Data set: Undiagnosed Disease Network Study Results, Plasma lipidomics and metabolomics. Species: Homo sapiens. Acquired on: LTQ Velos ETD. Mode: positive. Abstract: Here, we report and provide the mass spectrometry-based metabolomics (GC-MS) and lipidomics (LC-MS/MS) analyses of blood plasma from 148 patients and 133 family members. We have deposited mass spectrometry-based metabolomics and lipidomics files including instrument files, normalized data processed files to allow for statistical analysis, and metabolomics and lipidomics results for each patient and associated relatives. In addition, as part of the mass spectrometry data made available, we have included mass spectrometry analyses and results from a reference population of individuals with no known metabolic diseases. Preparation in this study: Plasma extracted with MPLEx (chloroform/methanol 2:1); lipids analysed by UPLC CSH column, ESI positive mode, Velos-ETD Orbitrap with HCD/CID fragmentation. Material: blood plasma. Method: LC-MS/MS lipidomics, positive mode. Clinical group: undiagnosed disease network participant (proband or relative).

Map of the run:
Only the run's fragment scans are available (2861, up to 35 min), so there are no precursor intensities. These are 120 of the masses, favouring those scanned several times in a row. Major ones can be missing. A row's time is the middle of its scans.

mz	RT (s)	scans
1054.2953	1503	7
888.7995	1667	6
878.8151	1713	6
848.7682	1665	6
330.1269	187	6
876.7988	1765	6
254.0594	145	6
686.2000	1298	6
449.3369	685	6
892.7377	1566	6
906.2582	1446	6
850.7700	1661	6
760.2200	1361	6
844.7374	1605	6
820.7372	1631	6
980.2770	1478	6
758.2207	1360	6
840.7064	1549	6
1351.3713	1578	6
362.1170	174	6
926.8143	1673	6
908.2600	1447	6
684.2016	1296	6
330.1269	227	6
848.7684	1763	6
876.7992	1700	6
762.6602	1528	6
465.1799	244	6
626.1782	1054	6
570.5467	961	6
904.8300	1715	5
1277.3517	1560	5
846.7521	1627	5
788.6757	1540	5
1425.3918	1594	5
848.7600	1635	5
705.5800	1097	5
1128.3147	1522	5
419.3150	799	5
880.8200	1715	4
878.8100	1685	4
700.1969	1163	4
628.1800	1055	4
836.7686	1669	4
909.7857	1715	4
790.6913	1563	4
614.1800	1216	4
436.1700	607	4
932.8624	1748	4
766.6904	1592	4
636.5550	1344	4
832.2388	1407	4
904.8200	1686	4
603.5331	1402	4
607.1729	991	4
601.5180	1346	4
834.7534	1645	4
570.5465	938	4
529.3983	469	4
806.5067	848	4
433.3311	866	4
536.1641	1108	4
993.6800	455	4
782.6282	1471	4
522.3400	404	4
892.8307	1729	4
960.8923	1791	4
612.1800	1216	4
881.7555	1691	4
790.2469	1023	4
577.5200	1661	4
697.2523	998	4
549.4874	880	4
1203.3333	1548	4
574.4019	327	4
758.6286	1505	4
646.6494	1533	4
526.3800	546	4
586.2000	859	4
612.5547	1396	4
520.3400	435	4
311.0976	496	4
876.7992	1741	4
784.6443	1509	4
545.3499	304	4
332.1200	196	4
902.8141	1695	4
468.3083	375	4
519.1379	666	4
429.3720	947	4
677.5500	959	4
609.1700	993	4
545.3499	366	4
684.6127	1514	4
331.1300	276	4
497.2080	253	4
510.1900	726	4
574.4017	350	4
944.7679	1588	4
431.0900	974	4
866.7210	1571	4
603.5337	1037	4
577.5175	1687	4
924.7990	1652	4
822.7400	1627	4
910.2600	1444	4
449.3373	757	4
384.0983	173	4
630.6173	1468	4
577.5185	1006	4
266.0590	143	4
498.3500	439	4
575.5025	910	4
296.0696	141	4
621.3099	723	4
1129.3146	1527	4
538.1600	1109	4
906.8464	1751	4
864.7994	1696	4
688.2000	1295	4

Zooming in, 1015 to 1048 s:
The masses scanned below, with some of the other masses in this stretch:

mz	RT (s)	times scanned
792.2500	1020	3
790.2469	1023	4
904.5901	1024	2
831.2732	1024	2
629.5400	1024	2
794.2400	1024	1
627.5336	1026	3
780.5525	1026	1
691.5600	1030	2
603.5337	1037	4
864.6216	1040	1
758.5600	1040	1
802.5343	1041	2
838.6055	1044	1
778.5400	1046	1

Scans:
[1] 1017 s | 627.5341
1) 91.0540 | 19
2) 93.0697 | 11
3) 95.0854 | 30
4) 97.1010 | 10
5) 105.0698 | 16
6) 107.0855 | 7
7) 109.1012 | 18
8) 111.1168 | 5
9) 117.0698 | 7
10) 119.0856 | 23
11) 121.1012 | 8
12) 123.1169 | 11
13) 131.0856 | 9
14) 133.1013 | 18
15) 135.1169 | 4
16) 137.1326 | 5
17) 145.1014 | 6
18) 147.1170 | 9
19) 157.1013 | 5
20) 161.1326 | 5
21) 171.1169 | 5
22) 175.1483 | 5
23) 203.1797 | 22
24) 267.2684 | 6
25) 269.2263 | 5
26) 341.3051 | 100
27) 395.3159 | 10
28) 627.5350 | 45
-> Tentative composition C41H71O4+.

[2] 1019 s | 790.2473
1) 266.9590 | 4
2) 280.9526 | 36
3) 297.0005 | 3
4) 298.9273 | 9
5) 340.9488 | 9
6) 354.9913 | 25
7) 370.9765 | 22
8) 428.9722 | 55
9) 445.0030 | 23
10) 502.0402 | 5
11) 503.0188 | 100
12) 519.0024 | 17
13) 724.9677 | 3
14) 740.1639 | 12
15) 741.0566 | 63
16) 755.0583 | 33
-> Likely siloxane background ion. This scan alone may not settle the call. Confidence 0.93.

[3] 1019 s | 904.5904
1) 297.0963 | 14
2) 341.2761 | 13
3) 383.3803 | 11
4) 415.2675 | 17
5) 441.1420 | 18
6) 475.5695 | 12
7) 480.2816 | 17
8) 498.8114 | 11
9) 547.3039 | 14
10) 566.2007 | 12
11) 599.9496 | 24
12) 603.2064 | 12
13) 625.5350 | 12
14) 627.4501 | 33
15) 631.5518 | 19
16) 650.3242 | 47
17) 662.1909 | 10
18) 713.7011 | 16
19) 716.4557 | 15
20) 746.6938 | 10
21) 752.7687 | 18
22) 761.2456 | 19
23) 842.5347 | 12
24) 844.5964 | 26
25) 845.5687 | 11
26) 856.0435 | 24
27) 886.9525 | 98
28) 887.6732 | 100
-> Tentative composition C47H87NO13P+. This scan alone may not settle the call. Much of the strong signal is not assigned to this ion.

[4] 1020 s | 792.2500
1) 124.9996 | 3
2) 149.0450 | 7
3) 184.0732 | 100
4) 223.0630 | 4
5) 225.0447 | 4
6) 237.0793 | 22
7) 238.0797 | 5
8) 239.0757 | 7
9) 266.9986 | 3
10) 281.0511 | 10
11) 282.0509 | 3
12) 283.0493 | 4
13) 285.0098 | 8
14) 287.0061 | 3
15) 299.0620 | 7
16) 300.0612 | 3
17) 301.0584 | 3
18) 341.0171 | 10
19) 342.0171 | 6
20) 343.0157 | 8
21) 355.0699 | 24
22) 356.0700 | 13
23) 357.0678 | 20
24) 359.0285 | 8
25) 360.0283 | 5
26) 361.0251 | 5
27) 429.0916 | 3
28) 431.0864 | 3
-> Likely siloxane background ion. This scan alone may not settle the call. Confidence 0.93.

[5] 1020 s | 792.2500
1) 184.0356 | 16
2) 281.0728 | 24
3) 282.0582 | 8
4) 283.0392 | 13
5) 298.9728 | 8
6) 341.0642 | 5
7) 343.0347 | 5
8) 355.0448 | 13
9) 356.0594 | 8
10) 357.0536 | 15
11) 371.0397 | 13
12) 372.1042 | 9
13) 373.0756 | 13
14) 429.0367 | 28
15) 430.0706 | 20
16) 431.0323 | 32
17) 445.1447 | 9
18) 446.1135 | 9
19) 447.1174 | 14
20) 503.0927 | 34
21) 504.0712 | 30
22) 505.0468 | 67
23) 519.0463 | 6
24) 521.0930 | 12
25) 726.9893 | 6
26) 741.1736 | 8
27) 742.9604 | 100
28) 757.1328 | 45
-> Likely siloxane background ion. This scan alone may not settle the call. Confidence 0.93.

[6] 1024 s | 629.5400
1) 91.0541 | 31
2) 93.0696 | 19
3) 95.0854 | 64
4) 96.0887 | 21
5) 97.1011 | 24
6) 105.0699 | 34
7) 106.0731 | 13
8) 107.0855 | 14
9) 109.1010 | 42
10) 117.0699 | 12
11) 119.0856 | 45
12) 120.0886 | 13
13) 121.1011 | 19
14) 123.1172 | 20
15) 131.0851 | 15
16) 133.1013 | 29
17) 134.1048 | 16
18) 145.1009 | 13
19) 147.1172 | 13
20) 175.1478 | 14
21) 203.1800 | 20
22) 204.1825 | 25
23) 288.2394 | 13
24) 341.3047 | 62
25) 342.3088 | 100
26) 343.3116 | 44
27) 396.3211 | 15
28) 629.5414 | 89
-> Tentative composition C41H71O4+. Confidence 0.83. Likely class: Glycerolipids. What was isolated is the M+2 isotope of that ion.

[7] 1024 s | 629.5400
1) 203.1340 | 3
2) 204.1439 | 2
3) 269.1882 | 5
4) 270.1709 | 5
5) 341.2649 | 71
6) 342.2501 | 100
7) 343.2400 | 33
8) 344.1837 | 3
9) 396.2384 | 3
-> Tentative composition C41H71O4+. What was isolated is the M+2 isotope of that ion.

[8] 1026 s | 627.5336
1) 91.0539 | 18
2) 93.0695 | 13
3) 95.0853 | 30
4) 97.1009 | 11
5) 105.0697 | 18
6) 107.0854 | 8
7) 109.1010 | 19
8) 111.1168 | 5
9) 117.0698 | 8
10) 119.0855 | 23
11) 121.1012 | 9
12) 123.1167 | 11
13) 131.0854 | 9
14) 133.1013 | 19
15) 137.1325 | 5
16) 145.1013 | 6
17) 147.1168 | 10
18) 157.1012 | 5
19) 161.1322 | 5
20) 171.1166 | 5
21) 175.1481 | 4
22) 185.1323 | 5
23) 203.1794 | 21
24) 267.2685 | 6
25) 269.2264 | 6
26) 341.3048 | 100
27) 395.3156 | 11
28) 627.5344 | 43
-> Tentative composition C41H71O4+.

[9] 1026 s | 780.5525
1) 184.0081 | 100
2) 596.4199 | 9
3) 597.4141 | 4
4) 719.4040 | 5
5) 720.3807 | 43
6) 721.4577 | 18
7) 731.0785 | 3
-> Tentative composition C44H79NO8P+.

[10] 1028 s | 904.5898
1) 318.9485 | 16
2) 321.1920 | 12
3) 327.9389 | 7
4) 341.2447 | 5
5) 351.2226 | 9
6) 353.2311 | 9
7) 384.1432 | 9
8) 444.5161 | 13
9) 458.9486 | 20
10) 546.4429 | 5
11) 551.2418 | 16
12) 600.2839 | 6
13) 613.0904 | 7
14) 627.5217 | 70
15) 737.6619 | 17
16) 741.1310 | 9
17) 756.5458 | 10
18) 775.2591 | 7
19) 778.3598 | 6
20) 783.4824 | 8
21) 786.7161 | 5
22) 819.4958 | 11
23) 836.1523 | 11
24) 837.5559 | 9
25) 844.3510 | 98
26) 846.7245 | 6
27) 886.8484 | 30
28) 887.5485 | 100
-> Tentative composition C47H87NO13P+.

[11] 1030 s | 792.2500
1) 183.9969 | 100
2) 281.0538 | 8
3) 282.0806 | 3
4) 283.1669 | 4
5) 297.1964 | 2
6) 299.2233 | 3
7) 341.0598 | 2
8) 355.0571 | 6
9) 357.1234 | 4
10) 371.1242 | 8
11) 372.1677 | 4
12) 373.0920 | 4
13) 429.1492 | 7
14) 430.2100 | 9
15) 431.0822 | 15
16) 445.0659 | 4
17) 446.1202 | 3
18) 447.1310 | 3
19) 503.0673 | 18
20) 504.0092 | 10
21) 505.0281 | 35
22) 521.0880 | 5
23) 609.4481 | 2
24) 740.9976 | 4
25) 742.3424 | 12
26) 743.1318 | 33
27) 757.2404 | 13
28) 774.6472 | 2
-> Likely siloxane background ion. This scan alone may not settle the call. Confidence 0.93.

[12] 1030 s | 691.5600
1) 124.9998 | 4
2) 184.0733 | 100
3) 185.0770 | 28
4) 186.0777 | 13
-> Likely inorganic or metal-containing ion. This scan alone may not settle the call. Confidence 0.62.

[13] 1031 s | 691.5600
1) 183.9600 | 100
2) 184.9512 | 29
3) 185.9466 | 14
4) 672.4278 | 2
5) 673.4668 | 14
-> Likely inorganic or metal-containing ion. This scan alone may not settle the call. Confidence 0.56.

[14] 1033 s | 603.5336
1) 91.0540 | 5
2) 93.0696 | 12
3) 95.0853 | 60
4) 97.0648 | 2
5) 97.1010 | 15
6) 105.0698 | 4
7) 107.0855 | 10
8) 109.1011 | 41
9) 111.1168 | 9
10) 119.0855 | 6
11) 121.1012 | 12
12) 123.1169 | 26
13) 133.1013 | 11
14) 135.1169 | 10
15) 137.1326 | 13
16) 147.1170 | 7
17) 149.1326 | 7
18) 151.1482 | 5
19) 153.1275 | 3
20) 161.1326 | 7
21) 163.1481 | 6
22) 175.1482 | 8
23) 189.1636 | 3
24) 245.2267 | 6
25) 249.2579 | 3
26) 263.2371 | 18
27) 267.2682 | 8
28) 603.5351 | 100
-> Likely formula C39H72O5 ([M+H-H2O]+, ion C39H71O4+). Confidence 0.92.

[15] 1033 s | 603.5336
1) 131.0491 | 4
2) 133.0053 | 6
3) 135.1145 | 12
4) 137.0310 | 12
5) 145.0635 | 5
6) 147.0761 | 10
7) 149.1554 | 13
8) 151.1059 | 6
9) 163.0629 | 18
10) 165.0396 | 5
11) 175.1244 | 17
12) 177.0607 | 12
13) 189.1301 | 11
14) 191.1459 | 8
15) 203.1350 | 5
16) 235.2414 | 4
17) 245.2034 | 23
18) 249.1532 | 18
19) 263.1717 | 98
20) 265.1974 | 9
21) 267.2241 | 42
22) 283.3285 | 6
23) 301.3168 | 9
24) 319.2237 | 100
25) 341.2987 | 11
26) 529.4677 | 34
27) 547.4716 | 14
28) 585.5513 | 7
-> Mass differences fit C4H8 to 547.4716. Tentative composition C39H71O4+. This scan alone may not settle the call. Much of the strong signal is not assigned to this ion.

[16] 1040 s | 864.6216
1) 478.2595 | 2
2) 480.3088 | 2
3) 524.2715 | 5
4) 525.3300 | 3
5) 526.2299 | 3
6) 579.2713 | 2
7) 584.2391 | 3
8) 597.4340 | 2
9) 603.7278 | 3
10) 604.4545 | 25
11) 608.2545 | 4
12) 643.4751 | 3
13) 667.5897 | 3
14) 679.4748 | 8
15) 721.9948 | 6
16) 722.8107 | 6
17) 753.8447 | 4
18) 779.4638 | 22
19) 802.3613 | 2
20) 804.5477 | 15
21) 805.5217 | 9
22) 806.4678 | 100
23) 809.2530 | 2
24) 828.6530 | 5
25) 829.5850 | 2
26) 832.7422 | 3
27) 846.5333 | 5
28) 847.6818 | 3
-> Tentative composition C46H90NO11S+. This scan alone may not settle the call. Much of the strong signal is not assigned to this ion.

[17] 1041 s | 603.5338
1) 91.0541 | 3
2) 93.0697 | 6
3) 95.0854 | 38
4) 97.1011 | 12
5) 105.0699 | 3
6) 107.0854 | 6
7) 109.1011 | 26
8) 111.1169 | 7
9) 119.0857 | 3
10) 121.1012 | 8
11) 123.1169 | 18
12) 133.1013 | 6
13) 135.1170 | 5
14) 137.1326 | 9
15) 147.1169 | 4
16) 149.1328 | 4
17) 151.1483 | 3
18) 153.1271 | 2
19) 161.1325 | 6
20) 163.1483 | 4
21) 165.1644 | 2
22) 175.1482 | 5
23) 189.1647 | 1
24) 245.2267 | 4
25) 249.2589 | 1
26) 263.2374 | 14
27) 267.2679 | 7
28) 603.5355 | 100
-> Likely formula C39H72O5 ([M+H-H2O]+, ion C39H71O4+). Confidence 0.92. Likely class: Glycerolipids.

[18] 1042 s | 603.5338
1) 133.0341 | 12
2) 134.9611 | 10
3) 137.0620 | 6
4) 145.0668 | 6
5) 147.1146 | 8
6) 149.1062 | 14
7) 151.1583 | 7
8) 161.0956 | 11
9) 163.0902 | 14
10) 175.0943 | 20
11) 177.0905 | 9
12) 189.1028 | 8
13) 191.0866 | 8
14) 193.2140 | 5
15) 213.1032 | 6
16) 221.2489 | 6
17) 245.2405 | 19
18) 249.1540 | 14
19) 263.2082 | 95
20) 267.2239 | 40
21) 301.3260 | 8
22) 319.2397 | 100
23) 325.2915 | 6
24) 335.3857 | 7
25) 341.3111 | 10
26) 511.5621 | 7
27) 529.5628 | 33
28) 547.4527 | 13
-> Tentative composition C39H71O4+. This scan alone may not settle the call. Much of the strong signal is not assigned to this ion.

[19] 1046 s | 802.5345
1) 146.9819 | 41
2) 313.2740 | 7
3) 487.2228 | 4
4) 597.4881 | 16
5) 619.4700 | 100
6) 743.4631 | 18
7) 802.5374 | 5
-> Likely formula C44H78NO8P ([M+Na]+, ion C44H78NNaO8P+). Confidence 0.99. Likely class: Glycerophospholipids.

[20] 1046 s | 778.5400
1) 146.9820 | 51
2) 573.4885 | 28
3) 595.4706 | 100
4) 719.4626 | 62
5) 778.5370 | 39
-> Tentative composition C42H78NNaO8P+. Confidence 0.51.

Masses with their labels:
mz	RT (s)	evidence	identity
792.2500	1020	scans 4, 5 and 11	probably a siloxane background ion
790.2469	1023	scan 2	probably a siloxane background ion
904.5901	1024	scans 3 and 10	tentatively C47H87NO13P+ (the spectrum may be mixed)
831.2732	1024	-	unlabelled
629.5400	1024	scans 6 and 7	perhaps an isotope peak of C41H71O4+
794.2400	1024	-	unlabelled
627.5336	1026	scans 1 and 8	tentatively C41H71O4+
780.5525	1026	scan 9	tentatively C44H79NO8P+
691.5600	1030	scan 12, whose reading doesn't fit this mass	unlabelled
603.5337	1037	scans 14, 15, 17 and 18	probably C39H72O5 [M+H-H2O]+
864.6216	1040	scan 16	tentatively C46H90NO11S+ (the spectrum may be mixed)
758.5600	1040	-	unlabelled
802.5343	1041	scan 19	probably C44H78NO8P [M+Na]+
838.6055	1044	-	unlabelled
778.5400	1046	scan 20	tentatively C42H78NNaO8P+